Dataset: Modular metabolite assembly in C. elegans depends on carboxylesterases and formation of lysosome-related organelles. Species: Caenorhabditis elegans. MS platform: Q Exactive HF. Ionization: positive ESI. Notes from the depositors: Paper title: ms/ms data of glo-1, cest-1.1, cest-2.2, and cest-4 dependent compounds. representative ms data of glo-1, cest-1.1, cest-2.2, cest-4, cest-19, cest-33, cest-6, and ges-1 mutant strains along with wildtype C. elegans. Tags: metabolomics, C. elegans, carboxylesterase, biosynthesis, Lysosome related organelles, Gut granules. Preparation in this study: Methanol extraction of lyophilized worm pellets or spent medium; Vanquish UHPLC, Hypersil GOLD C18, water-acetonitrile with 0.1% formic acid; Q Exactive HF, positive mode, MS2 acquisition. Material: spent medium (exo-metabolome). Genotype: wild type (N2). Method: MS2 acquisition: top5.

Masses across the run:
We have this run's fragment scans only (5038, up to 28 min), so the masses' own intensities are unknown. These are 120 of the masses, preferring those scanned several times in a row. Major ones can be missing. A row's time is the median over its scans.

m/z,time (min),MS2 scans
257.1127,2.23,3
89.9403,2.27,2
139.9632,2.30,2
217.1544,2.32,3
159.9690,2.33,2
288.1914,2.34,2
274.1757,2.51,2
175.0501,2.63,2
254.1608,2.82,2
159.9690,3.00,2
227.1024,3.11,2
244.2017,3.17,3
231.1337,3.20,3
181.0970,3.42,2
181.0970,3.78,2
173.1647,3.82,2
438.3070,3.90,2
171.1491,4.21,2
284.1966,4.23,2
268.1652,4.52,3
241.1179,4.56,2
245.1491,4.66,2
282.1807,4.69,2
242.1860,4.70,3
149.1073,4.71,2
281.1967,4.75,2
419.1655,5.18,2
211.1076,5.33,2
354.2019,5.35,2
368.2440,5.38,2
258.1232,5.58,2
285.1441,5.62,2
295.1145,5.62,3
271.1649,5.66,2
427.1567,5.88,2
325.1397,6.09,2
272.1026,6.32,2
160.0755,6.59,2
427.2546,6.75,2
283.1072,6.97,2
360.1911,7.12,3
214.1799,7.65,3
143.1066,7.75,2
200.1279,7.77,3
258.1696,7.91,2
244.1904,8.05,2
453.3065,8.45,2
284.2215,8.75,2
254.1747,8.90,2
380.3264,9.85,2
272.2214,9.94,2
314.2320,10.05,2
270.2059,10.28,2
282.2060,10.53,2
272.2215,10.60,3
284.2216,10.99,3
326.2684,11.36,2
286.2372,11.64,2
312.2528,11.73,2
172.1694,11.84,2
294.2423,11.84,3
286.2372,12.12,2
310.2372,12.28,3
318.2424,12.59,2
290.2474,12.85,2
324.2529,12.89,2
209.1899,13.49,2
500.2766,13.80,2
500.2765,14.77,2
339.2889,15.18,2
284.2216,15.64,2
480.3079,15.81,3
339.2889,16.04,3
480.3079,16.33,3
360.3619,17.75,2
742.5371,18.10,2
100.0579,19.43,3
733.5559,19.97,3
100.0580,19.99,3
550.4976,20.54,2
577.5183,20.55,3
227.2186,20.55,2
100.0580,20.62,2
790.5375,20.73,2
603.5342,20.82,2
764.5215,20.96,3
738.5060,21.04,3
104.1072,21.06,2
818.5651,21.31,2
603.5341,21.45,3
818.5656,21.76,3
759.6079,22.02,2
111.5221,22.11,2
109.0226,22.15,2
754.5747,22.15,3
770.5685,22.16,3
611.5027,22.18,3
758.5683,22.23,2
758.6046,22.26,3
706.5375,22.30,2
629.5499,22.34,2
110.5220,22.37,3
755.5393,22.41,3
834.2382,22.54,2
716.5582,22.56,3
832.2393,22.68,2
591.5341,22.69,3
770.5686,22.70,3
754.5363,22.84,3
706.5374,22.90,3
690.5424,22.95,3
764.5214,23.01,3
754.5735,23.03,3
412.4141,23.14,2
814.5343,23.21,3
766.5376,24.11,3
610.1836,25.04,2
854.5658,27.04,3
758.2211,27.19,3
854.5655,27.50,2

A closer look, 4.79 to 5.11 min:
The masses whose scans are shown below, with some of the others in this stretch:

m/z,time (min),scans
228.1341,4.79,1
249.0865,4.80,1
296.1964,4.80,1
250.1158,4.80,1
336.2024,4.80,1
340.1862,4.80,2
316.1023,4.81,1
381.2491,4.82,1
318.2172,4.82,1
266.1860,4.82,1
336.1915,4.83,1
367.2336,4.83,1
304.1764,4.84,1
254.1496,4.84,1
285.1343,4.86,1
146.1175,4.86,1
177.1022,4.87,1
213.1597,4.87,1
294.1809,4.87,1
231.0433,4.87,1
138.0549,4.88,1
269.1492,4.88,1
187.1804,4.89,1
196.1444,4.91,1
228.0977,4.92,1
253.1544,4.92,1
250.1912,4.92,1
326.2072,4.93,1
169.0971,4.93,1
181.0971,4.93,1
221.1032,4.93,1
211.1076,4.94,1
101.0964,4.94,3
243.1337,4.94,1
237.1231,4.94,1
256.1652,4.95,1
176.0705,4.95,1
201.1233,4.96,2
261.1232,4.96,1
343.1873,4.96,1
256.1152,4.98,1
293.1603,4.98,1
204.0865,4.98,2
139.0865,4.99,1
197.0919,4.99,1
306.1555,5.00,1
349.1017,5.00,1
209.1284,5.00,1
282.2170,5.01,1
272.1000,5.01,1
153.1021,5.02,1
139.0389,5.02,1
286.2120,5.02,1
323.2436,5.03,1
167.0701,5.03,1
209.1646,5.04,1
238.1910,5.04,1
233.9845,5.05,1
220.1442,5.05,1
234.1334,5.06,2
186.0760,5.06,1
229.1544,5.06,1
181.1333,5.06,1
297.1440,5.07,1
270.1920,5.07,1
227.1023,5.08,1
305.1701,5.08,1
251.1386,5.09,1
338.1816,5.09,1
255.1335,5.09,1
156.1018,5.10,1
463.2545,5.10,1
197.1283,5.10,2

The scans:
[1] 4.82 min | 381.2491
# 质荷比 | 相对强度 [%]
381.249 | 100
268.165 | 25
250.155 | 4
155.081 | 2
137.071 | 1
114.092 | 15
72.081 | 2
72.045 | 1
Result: Small ions: 155.081 C7H11N2O2+, 114.092 C6H12NO+, 72.081 C4H10N+.

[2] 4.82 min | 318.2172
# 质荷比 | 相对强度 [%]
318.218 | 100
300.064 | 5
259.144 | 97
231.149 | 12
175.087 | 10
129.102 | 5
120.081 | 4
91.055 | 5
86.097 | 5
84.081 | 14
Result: Losses from the precursor: C3H9N to 259.144. Small ions: 129.102 C6H13N2O+, 86.097 C5H12N+, 84.081 C5H10N+.

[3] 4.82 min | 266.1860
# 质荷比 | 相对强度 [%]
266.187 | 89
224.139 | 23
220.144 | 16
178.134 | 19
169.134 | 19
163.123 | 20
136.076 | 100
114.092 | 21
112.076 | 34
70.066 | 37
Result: Ranked ion formulas (unconfirmed): C14H24N3O2+, score 0.90. The first would be C14H23N3O2 as [M+H]+. If C14H24N3O2+: fragments: 224.139 C11H18N3O2+, 220.144 C12H18N3O+, 178.134 C10H16N3+, 169.134 C9H17N2O+, 163.123 C10H15N2+, 136.076 C8H10NO+, 114.092 C6H12NO+, 112.076 C6H10NO+, 70.066 C4H8N+. Losses from the precursor: C3H6 to 224.139, C2H6O to 220.144.

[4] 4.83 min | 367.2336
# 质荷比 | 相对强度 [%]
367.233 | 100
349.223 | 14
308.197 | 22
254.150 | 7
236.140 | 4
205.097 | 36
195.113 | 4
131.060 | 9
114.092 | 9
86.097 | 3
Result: Tentative composition C18H31N4O4+.
Peak formulas, by exact mass: 86.097 = C5H12N+; 114.092 = C6H12NO+; 131.060 = C8H7N2+; 195.113 = C10H15N2O2+ (loss of C8H16N2O2); 205.097 = C11H13N2O2+ (loss of C7H18N2O2); 236.140 = C12H18N3O2+ (loss of C6H13NO2); 254.150 = C12H20N3O3+ (loss of C6H11NO); 308.197 = C16H26N3O3+ (loss of C2H5NO); 349.223 = C18H29N4O3+ (loss of H2O); 367.233 = C18H31N4O4+ precursor

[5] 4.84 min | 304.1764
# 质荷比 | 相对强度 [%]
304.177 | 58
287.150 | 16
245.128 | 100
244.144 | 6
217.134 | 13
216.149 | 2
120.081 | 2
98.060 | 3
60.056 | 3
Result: [M+H]+ of C15H21N5O2; a weak lead is N=C(N)NCCCC1NC(=O)C(Cc2ccccc2)NC1=O or something close to it. Likely class: Carboxylic acids and derivatives.
Peak formulas, by exact mass: 217.134 = C13H17N2O+ (loss of C2H5N3O); 244.144 = C14H18N3O+ (loss of CH4N2O); 304.177 = C15H22N5O2+ precursor

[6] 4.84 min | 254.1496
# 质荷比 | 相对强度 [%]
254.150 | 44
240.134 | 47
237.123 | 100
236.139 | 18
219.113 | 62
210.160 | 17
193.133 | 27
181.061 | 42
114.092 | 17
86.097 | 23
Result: Composition C12H20N3O3+; not identified further.
Peak formulas, by exact mass: 86.097 = C5H12N+ (loss of C7H8N2O3); 114.092 = C6H12NO+ (loss of C6H8N2O2); 181.061 = C8H9N2O3+ (loss of C4H11N); 193.133 = C11H17N2O+ (loss of CH3NO2); 210.160 = C11H20N3O+ (loss of CO2); 219.113 = C12H15N2O2+ (loss of H2O + NH3); 237.123 = C12H17N2O3+ (loss of NH3); 240.134 = C11H18N3O3+ (loss of CH2); 254.150 = C12H20N3O3+ precursor

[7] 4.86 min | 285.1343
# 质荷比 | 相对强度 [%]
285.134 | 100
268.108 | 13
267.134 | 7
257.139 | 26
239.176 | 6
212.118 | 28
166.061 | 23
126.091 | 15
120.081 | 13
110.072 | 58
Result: C15H17N4O2+; most likely C15H16N4O2 as [M+H]+. No structure assigned. Likely class: Carboxylic acids and derivatives.
Peak formulas, by exact mass: 110.072 = C5H8N3+ (loss of C10H9NO2); 120.081 = C8H10N+ (loss of C7H7N3O2); 126.091 = C7H12NO+ (loss of C8H5N3O); 166.061 = C7H8N3O2+ (loss of C8H9N); 212.118 = C13H14N3+ (loss of C2H3NO2); 257.139 = C14H17N4O+ (loss of CO); 268.108 = C15H14N3O2+ (loss of NH3); 285.134 = C15H17N4O2+ precursor
Possible structures (probability): CYCLO(-HIS-PHE), O=C1NC(Cc2cnc[nH]2)C(=O)NC1Cc1ccccc1 as [M+H]+ 60%; Phe-his, NC(Cc1ccccc1)C(=O)NC(Cc1cnc[nH]1)C(=O)O as [M+H-H2O]+ 9%; other 31%

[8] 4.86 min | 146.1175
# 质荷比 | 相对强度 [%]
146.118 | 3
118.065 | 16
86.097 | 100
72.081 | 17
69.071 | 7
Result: Composition C7H16NO2+; not identified further. Likely class: Carboxylic acids and derivatives.
Peak formulas, by exact mass: 69.071 = C5H9+ (loss of C2H7NO2); 72.081 = C4H10N+ (loss of C3H6O2); 86.097 = C5H12N+ (loss of C2H4O2); 146.118 = C7H16NO2+ precursor

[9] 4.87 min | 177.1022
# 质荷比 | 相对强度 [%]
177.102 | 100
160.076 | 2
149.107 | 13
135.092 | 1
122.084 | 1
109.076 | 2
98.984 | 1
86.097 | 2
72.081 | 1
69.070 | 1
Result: Composition C10H13N2O+; not identified further.
Peak formulas, by exact mass: 69.070 = C5H9+ (loss of C5H4N2O); 72.081 = C4H10N+ (loss of C6H3NO); 109.076 = C6H9N2+ (loss of C4H4O); 122.084 = C7H10N2+•; 135.092 = C8H11N2+ (loss of C2H2O); 149.107 = C9H13N2+ (loss of CO); 160.076 = C10H10NO+ (loss of NH3); 177.102 = C10H13N2O+ precursor
Possible structures for C10H12N2O [M+H]+ (probability): C=C(C)C(=O)Nc1ccncc1C (in silico) 6%; 1-(4-aminophenyl)pyrrolidin-2-one, Nc1ccc(N2CCCC2=O)cc1 6%; 3-methyl-N-pyridin-3-ylbut-2-enamide, CC(C)=CC(=O)Nc1cccnc1 5%; 3-methyl-N-pyridin-4-ylbut-2-enamide, CC(C)=CC(=O)Nc1ccncc1 4%; other 79%

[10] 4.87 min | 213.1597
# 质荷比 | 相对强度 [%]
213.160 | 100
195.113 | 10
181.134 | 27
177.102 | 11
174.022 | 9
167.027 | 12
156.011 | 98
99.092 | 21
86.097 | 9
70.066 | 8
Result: C11H21N2O2+; most likely C11H20N2O2 as [M+H]+. No structure assigned.

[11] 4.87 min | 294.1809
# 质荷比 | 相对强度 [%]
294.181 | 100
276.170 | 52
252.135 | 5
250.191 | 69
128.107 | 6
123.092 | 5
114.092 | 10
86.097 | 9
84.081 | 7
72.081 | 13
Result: Composition C15H24N3O3+; not identified further.
Peak formulas, by exact mass: 72.081 = C4H10N+; 84.081 = C5H10N+; 86.097 = C5H12N+; 114.092 = C6H12NO+ (loss of C9H12N2O2); 123.092 = C7H11N2+ (loss of C8H13NO3); 128.107 = C7H14NO+ (loss of C8H10N2O2); 250.191 = C14H24N3O+ (loss of CO2); 252.135 = C12H18N3O3+ (loss of C3H6); 294.181 = C15H24N3O3+ precursor

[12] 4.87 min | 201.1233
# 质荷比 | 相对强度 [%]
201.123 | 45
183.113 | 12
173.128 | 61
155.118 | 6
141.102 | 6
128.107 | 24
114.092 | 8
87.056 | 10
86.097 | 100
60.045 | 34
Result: C9H17N2O3+; most likely C9H16N2O3 as [M+H]+. No structure assigned. Likely class: Carboxylic acids and derivatives.
Peak formulas, by exact mass: 60.045 = C2H6NO+ (loss of C7H11NO2); 86.097 = C5H12N+ (loss of C4H5NO3); 87.056 = C3H7N2O+ (loss of C6H10O2); 114.092 = C6H12NO+ (loss of C3H5NO2); 128.107 = C7H14NO+ (loss of C2H3NO2); 141.102 = C7H13N2O+ (loss of C2H4O2); 155.118 = C8H15N2O+ (loss of CH2O2); 173.128 = C8H17N2O2+ (loss of CO); 183.113 = C9H15N2O2+ (loss of H2O); 201.123 = C9H17N2O3+ precursor

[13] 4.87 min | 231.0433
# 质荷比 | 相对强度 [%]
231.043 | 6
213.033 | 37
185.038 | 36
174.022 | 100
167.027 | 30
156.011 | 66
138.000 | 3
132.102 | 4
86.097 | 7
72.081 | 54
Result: C8H11N2O4S+; most likely C8H10N2O4S as [M+H]+. No structure assigned.
Peak formulas, by exact mass: 156.011 = C6H6NO2S+ (loss of C2H5NO2); 167.027 = C7H7N2OS+ (loss of CH2O2 + H2O); 174.022 = C6H8NO3S+ (loss of C2H3NO); 185.038 = C7H9N2O2S+ (loss of CH2O2); 213.033 = C8H9N2O3S+ (loss of H2O); 231.043 = C8H11N2O4S+ precursor
Possible structures for C8H10N2O4S [M+H]+ (probability): CC(O)c1nc(C(=O)NCC(=O)O)cs1 (in silico) 20%; NC1C(=O)N2C(C(=O)O)=C(CO)CSC12 3%; other 77%

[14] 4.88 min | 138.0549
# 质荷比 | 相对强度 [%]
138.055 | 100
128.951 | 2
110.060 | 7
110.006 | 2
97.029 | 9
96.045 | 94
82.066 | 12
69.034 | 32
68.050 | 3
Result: Composition C7H8NO2+; not identified further. May be an in-source fragment.
Peak formulas, by exact mass: 69.034 = C4H5O+ (loss of C3H3NO); 82.066 = C5H8N+ (loss of C2O2); 96.045 = C5H6NO+ (loss of C2H2O); 97.029 = C5H5O2+ (loss of C2H3N); 110.060 = C6H8NO+ (loss of CO); 138.055 = C7H8NO2+ precursor

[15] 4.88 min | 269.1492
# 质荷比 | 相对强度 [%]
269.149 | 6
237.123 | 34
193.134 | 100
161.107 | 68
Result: Losses from the precursor: CH4O to 237.123. Small ions: 161.107 C10H13N2+.

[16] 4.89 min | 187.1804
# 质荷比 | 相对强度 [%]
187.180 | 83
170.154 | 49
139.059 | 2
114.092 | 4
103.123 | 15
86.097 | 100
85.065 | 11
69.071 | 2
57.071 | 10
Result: C10H23N2O+; most likely C10H22N2O as [M+H]+. No structure assigned.
Peak formulas, by exact mass: 57.071 = C4H9+ (loss of C6H14N2O); 85.065 = C5H9O+ (loss of C5H14N2); 86.097 = C5H12N+ (loss of C5H11NO); 103.123 = C5H15N2+ (loss of C5H8O); 170.154 = C10H20NO+ (loss of NH3); 187.180 = C10H23N2O+ precursor
Possible structures for C10H22N2O [M+H]+ (probability): C5:0 Cadaverine, CCCCC(=O)NCCCCCN (in silico) 6%; N-(5-aminopentyl)-3-methylbutanamide, CC(C)CC(=O)NCCCCCN (in silico) 5%; other 89%

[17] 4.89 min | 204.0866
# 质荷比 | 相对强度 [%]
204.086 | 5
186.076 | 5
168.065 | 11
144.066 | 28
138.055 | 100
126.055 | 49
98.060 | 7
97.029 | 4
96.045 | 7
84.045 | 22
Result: Composition C8H14NO5+; not identified further. Likely class: Organooxygen compounds.
Peak formulas, by exact mass: 84.045 = C4H6NO+ (loss of C4H8O4); 96.045 = C5H6NO+ (loss of C3H8O4); 98.060 = C5H8NO+ (loss of C3H6O4); 126.055 = C6H8NO2+ (loss of C2H6O3); 138.055 = C7H8NO2+; 144.066 = C6H10NO3+ (loss of C2H4O2); 168.065 = C8H10NO3+ (loss of 2 H2O); 204.086 = C8H14NO5+ precursor

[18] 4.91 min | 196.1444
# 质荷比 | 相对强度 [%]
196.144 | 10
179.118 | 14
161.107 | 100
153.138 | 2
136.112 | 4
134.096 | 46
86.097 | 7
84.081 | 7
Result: Composition C10H18N3O+; not identified further.
Peak formulas, by exact mass: 84.081 = C5H10N+ (loss of C5H8N2O); 86.097 = C5H12N+ (loss of C5H6N2O); 134.096 = C9H12N+ (loss of CH6N2O); 161.107 = C10H13N2+ (loss of H2O + NH3); 179.118 = C10H15N2O+ (loss of NH3); 196.144 = C10H18N3O+ precursor

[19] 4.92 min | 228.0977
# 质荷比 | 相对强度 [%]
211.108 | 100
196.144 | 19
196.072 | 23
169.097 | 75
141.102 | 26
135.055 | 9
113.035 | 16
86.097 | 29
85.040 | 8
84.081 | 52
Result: Tentative composition C9H14N3O4+.
Peak formulas, by exact mass: 84.081 = C5H10N+ (loss of C4H4N2O4); 85.040 = C3H5N2O+ (loss of C6H9NO3); 86.097 = C5H12N+ (loss of C4H2N2O4); 113.035 = C4H5N2O2+ (loss of C5H9NO2); 135.055 = C7H7N2O+ (loss of C2H7NO3); 141.102 = C7H13N2O+ (loss of C2HNO3); 169.097 = C8H13N2O2+ (loss of CHNO2); 196.072 = C8H10N3O3+ (loss of CH4O)

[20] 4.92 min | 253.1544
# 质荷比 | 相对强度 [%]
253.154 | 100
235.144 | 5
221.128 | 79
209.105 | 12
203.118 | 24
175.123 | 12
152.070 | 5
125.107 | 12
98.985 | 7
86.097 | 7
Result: Composition C13H21N2O3+; not identified further.
Peak formulas, by exact mass: 86.097 = C5H12N+ (loss of C8H9NO3); 125.107 = C7H13N2+ (loss of C6H8O3); 152.070 = C8H10NO2+ (loss of C5H11NO); 175.123 = C11H15N2+ (loss of C2H6O3); 203.118 = C12H15N2O+; 209.105 = C11H15NO3+•; 221.128 = C12H17N2O2+ (loss of CH4O); 253.154 = C13H21N2O3+ precursor

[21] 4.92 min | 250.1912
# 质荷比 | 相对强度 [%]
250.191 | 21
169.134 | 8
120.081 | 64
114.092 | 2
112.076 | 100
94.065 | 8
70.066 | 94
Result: C14H24N3O+; most likely C14H23N3O as [M+H]+. No structure assigned.
Peak formulas, by exact mass: 70.066 = C4H8N+ (loss of C10H16N2O); 94.065 = C6H8N+ (loss of C8H16N2O); 112.076 = C6H10NO+ (loss of C8H14N2); 120.081 = C8H10N+ (loss of C6H14N2O); 169.134 = C9H17N2O+ (loss of C5H7N); 250.191 = C14H24N3O+ precursor

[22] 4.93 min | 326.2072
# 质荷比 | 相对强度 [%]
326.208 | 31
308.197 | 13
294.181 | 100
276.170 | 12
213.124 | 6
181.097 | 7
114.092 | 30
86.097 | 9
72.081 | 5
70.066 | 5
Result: C16H28N3O4+; most likely C16H27N3O4 as [M+H]+. No structure assigned.
Peak formulas, by exact mass: 70.066 = C4H8N+; 72.081 = C4H10N+; 86.097 = C5H12N+; 114.092 = C6H12NO+; 181.097 = C9H13N2O2+ (loss of C7H15NO2); 213.124 = C10H17N2O3+ (loss of C6H11NO); 294.181 = C15H24N3O3+ (loss of CH4O); 326.208 = C16H28N3O4+ precursor

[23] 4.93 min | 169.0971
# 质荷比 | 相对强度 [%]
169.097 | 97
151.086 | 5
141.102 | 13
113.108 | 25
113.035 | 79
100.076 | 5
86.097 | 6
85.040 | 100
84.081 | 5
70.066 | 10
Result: Composition C8H13N2O2+; not identified further.
Peak formulas, by exact mass: 70.066 = C4H8N+ (loss of C4H5NO2); 84.081 = C5H10N+ (loss of C3H3NO2); 85.040 = C3H5N2O+ (loss of C5H8O); 86.097 = C5H12N+ (loss of C3HNO2); 100.076 = C5H10NO+ (loss of C3H3NO); 113.035 = C4H5N2O2+ (loss of C4H8); 113.108 = C6H13N2+ (loss of C2O2); 141.102 = C7H13N2O+ (loss of CO); 151.086 = C8H11N2O+ (loss of H2O); 169.097 = C8H13N2O2+ precursor

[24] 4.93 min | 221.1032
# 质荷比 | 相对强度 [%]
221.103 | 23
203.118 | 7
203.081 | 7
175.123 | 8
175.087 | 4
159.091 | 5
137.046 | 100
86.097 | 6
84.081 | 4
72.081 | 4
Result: Tentative composition C10H13N4O2+.
Peak formulas, by exact mass: 137.046 = C5H5N4O+ (loss of C5H8O); 221.103 = C10H13N4O2+ precursor
Possible structures for C10H12N4O2 [M+H]+ (probability): 7-(4-oxopentan-2-yl)-1H-purin-6-one, CC(=O)CC(C)n1cnc2nc[nH]c(=O)c21 8%; 9-(4-oxopentan-2-yl)-1H-purin-6-one, CC(=O)CC(C)n1cnc2c(=O)[nH]cnc21 5%; other 87%

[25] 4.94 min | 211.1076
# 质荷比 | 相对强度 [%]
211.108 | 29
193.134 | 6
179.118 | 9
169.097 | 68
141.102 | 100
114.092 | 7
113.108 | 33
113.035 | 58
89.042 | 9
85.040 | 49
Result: Composition C10H15N2O3+; not identified further. Likely class: Carboxylic acids and derivatives.
Peak formulas, by exact mass: 85.040 = C3H5N2O+ (loss of C7H10O2); 113.035 = C4H5N2O2+ (loss of C6H10O); 113.108 = C6H13N2+ (loss of C4H2O3); 114.092 = C6H12NO+ (loss of C4H3NO2); 141.102 = C7H13N2O+ (loss of C3H2O2); 169.097 = C8H13N2O2+ (loss of C2H2O); 211.108 = C10H15N2O3+ precursor

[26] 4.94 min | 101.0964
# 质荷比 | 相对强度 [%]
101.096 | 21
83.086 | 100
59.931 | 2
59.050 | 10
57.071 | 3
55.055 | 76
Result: C6H13O+; most likely C6H12O as [M+H]+. No structure assigned.
Peak formulas, by exact mass: 55.055 = C4H7+ (loss of C2H6O); 59.050 = C3H7O+ (loss of C3H6); 83.086 = C6H11+ (loss of H2O); 101.096 = C6H13O+ precursor

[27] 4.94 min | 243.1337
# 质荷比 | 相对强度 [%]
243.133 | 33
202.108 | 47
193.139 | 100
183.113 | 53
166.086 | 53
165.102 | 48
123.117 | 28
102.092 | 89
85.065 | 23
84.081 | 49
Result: Tentative composition C11H19N2O4+.
Peak formulas, by exact mass: 84.081 = C5H10N+ (loss of C6H9NO4); 85.065 = C5H9O+ (loss of C6H10N2O3); 102.092 = C5H12NO+ (loss of C6H7NO3); 123.117 = C9H15+ (loss of C2H4N2O4); 165.102 = C9H13N2O+ (loss of C2H6O3); 166.086 = C9H12NO2+ (loss of C2H7NO2); 183.113 = C9H15N2O2+ (loss of C2H4O2); 202.108 = C9H16NO4+ (loss of C2H3N); 243.133 = C11H19N2O4+ precursor

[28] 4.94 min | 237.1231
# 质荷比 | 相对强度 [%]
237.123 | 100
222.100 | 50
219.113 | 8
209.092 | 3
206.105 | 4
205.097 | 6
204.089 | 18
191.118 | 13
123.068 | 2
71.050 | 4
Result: C12H17N2O3+; most likely C12H16N2O3 as [M+H]+. No structure assigned.
Peak formulas, by exact mass: 71.050 = C4H7O+ (loss of C8H10N2O2); 191.118 = C11H15N2O+ (loss of CH2O2); 204.089 = C11H12N2O2+•; 205.097 = C11H13N2O2+ (loss of CH4O); 209.092 = C10H13N2O3+ (loss of C2H4); 219.113 = C12H15N2O2+ (loss of H2O); 222.100 = C11H14N2O3+•; 237.123 = C12H17N2O3+ precursor

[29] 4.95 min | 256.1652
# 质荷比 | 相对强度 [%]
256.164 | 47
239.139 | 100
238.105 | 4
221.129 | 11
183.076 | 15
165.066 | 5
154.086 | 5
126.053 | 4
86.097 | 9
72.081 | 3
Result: Tentative composition C12H22N3O3+.
Peak formulas, by exact mass: 86.097 = C5H12N+ (loss of C7H10N2O3); 154.086 = C8H12NO2+ (loss of C4H10N2O); 183.076 = C8H11N2O3+ (loss of C4H11N); 221.129 = C12H17N2O2+ (loss of H2O + NH3); 239.139 = C12H19N2O3+ (loss of NH3); 256.164 = C12H22N3O3+ precursor

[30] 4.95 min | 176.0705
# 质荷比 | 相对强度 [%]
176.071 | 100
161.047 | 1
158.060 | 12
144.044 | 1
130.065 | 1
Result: C10H10NO2+; most likely C10H9NO2 as [M+H]+. No structure assigned.
Peak formulas, by exact mass: 130.065 = C9H8N+ (loss of CH2O2); 144.044 = C9H6NO+ (loss of CH4O); 158.060 = C10H8NO+ (loss of H2O); 176.071 = C10H10NO2+ precursor

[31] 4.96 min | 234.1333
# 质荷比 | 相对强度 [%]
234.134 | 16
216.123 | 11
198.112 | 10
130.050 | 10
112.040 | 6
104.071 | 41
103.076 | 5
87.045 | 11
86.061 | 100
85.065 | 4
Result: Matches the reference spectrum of Hopantenic acid. Formula C10H19NO5, ion [M+H]+, structure CC(C)(CO)C(O)C(=O)NCCCC(=O)O. Class: Organic acids and derivatives / Carboxylic acids and derivatives.
Peak formulas, by exact mass: 85.065 = C5H9O+ (loss of C5H11NO4); 86.061 = C4H8NO+ (loss of C6H12O4); 87.045 = C4H7O2+ (loss of C6H13NO3); 103.076 = C5H11O2+ (loss of C5H9NO3); 104.071 = C4H10NO2+ (loss of C6H10O3); 112.040 = C5H6NO2+; 130.050 = C5H8NO3+ (loss of C5H12O2); 198.112 = C10H16NO3+ (loss of 2 H2O); 216.123 = C10H18NO4+ (loss of H2O); 234.134 = C10H20NO5+ precursor

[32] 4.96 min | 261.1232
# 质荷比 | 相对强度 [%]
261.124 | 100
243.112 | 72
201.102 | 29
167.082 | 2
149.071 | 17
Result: C14H17N2O3+; most likely C14H16N2O3 as [M+H]+. No structure assigned.

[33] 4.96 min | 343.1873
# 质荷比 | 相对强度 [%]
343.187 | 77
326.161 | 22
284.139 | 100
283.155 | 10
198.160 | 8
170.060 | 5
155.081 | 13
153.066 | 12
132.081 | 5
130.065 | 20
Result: [M+H]+ of C17H22N6O2; a weak lead is NC(N)=NCCCC1NC(=O)C(Cc2c[nH]c3ccccc23)NC1=O or something close to it. Likely class: Indoles and derivatives.
Peak formulas, by exact mass: 130.065 = C9H8N+; 132.081 = C9H10N+; 153.066 = C7H9N2O2+ (loss of C10H14N4); 155.081 = C7H11N2O2+ (loss of C10H12N4); 170.060 = C11H8NO+ (loss of C6H15N5O); 284.139 = C14H16N6O+•; 343.187 = C17H23N6O2+ precursor

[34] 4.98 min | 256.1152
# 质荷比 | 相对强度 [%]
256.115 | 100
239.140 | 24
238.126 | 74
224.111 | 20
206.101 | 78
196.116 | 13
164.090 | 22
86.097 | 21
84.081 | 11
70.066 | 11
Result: Elutes with scan 31, and together they fit one molecule, C10H19NO5, as [M+H]+ there and [M+Na]+ here. Without that clue: Small ions: 86.097 C5H12N+, 84.081 C5H10N+.

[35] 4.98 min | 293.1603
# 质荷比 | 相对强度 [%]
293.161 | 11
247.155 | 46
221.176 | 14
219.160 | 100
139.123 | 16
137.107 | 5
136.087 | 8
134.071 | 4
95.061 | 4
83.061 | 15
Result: Composition C14H21N4O3+; not identified further. Likely class: Carboxylic acids and derivatives.
Peak formulas, by exact mass: 83.061 = C4H7N2+; 95.061 = C5H7N2+ (loss of C9H14N2O3); 134.071 = C7H8N3+ (loss of C7H13NO3); 136.087 = C7H10N3+ (loss of C7H11NO3); 137.107 = C8H13N2+ (loss of C6H8N2O3); 139.123 = C8H15N2+ (loss of C6H6N2O3); 219.160 = C12H19N4+ (loss of C2H2O3); 221.176 = C12H21N4+ (loss of C2O3); 247.155 = C13H19N4O+ (loss of CH2O2); 293.161 = C14H21N4O3+ precursor
Possible structures for C14H20N4O3 [M+H]+ (probability): CC(C)CC1NC=CN(C(Cc2cnc[nH]2)C(=O)O)C1=O (in silico) 10%; other 90%

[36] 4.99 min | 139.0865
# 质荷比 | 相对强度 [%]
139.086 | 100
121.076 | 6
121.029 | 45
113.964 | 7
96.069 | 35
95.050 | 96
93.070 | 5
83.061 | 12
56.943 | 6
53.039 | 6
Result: Composition C7H11N2O+; not identified further.
Peak formulas, by exact mass: 53.039 = C4H5+ (loss of C3H6N2O); 83.061 = C4H7N2+ (loss of C3H4O); 95.050 = C6H7O+ (loss of CH4N2); 121.076 = C7H9N2+ (loss of H2O); 139.086 = C7H11N2O+ precursor

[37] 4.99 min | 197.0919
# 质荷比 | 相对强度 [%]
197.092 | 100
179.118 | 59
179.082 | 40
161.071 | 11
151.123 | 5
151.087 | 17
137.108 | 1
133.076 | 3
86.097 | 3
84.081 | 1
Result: Composition C9H13N2O3+; not identified further.
Peak formulas, by exact mass: 133.076 = C8H9N2+ (loss of CH2O2 + H2O); 151.087 = C8H11N2O+ (loss of CH2O2); 161.071 = C9H9N2O+ (loss of 2 H2O); 179.082 = C9H11N2O2+ (loss of H2O); 197.092 = C9H13N2O3+ precursor
Possible structures for C9H12N2O3 [M+H]+ (probability): O=C(Cc1cnc[nH]1)OCC=CCO (in silico) 20%; other 80%

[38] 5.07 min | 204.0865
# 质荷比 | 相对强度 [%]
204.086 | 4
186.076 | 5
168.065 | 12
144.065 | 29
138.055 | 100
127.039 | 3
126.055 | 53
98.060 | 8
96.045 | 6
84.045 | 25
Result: N-acetylglucosamine, C8H15NO6, [M+H-H2O]+, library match (level 2). SMILES CC(=O)NC1C(O)OC(CO)C(O)C1O The spectrum does not separate it from N-Acetyl-D-Mannosamine (CC(=O)NC(C=O)C(O)C(O)C(O)CO).
Peak formulas, by exact mass: 84.045 = C4H6NO+ (loss of C4H8O4); 96.045 = C5H6NO+ (loss of C3H8O4); 98.060 = C5H8NO+ (loss of C3H6O4); 126.055 = C6H8NO2+ (loss of C2H6O3); 127.039 = C6H7O3+ (loss of C2H7NO2); 138.055 = C7H8NO2+; 144.065 = C6H10NO3+ (loss of C2H4O2); 168.065 = C8H10NO3+ (loss of 2 H2O); 186.076 = C8H12NO4+ (loss of H2O); 204.086 = C8H14NO5+ precursor

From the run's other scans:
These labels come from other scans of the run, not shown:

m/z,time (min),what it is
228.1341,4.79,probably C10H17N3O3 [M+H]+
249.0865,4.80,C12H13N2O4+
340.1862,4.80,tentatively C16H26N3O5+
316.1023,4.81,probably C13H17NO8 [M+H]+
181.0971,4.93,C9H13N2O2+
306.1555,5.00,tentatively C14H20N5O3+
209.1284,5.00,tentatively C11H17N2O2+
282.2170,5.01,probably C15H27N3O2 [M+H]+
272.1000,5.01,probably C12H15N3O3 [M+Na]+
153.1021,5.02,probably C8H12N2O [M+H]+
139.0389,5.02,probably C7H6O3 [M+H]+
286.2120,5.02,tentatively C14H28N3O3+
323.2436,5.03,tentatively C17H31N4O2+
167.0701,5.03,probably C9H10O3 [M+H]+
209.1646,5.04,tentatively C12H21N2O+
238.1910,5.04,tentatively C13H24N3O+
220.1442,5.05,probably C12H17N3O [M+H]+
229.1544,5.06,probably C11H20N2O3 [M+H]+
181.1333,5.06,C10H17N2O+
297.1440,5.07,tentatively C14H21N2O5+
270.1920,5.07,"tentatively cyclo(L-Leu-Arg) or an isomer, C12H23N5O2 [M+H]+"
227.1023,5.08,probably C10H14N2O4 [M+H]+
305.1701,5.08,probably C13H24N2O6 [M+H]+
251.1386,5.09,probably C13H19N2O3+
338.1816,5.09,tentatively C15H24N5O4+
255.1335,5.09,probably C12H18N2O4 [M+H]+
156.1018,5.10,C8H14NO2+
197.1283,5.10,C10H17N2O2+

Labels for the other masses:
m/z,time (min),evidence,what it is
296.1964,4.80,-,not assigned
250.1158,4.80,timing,probably [M+Na]+ of the molecule that gives 228.1341 (C10H17N3O3)
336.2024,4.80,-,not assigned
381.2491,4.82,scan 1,not assigned
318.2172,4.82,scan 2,not assigned
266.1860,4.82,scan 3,not assigned
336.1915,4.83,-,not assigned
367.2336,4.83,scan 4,tentatively C18H31N4O4+
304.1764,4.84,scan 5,"tentatively N=C(N)NCCCC1NC(=O)C(Cc2ccccc2)NC1=O or an isomer, C15H21N5O2 [M+H]+"
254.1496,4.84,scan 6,C12H20N3O3+
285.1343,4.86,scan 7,probably C15H16N4O2 [M+H]+
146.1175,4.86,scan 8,C7H16NO2+
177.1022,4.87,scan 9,C10H13N2O+
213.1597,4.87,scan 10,probably C11H20N2O2 [M+H]+
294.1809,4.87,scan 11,C15H24N3O3+
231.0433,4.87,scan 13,probably C8H10N2O4S [M+H]+
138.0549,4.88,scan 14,C7H8NO2+
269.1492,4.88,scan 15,not assigned
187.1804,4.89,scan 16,probably C10H22N2O [M+H]+
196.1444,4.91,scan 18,C10H18N3O+
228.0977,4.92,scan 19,tentatively C9H14N3O4+
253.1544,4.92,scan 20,C13H21N2O3+
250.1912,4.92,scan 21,probably C14H23N3O [M+H]+
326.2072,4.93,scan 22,probably C16H27N3O4 [M+H]+
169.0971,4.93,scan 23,C8H13N2O2+
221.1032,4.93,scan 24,tentatively C10H13N4O2+
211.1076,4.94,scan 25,C10H15N2O3+
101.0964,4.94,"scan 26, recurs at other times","probably C6H12O [M+H]+ (perhaps background, or a peak's tail)"
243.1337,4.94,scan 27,tentatively C11H19N2O4+
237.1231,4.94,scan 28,probably C12H16N2O3 [M+H]+
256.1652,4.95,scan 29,tentatively C12H22N3O3+
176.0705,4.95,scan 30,probably C10H9NO2 [M+H]+
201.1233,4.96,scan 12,probably C9H16N2O3 [M+H]+
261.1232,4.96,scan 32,probably C14H16N2O3 [M+H]+
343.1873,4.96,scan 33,"tentatively NC(N)=NCCCC1NC(=O)C(Cc2c[nH]c3ccccc23)NC1=O or an isomer, C17H22N6O2 [M+H]+"
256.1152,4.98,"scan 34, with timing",probably [M+Na]+ of the molecule that gives 234.1334 (putatively Hopantenic acid)
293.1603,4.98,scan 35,C14H21N4O3+
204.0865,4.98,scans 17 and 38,"putatively N-acetylglucosamine or an isomer, C8H15NO6 [M+H-H2O]+"
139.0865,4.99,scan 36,C7H11N2O+
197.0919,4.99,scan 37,C9H13N2O3+
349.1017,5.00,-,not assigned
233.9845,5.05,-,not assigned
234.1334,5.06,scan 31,"putatively Hopantenic acid, C10H19NO5 [M+H]+"
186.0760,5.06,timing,probably [M+H-2H2O]+ of the molecule that gives 204.0865 (putatively N-acetylglucosamine or an isomer)
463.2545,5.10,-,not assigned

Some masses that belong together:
- At 4.79 min, 2 masses probably come from one molecule, C10H17N3O3: 228.1341 [M+H]+ and 250.1158 [M+Na]+.
- At 4.98 min, 2 masses probably come from one molecule, putatively N-acetylglucosamine or an isomer (C8H15NO6): 204.0865 [M+H-H2O]+ and 186.0760 [M+H-2H2O]+.
- At 5.06 min, 2 masses probably come from one molecule, putatively Hopantenic acid (C10H19NO5): 234.1334 [M+H]+ and 256.1152 [M+Na]+.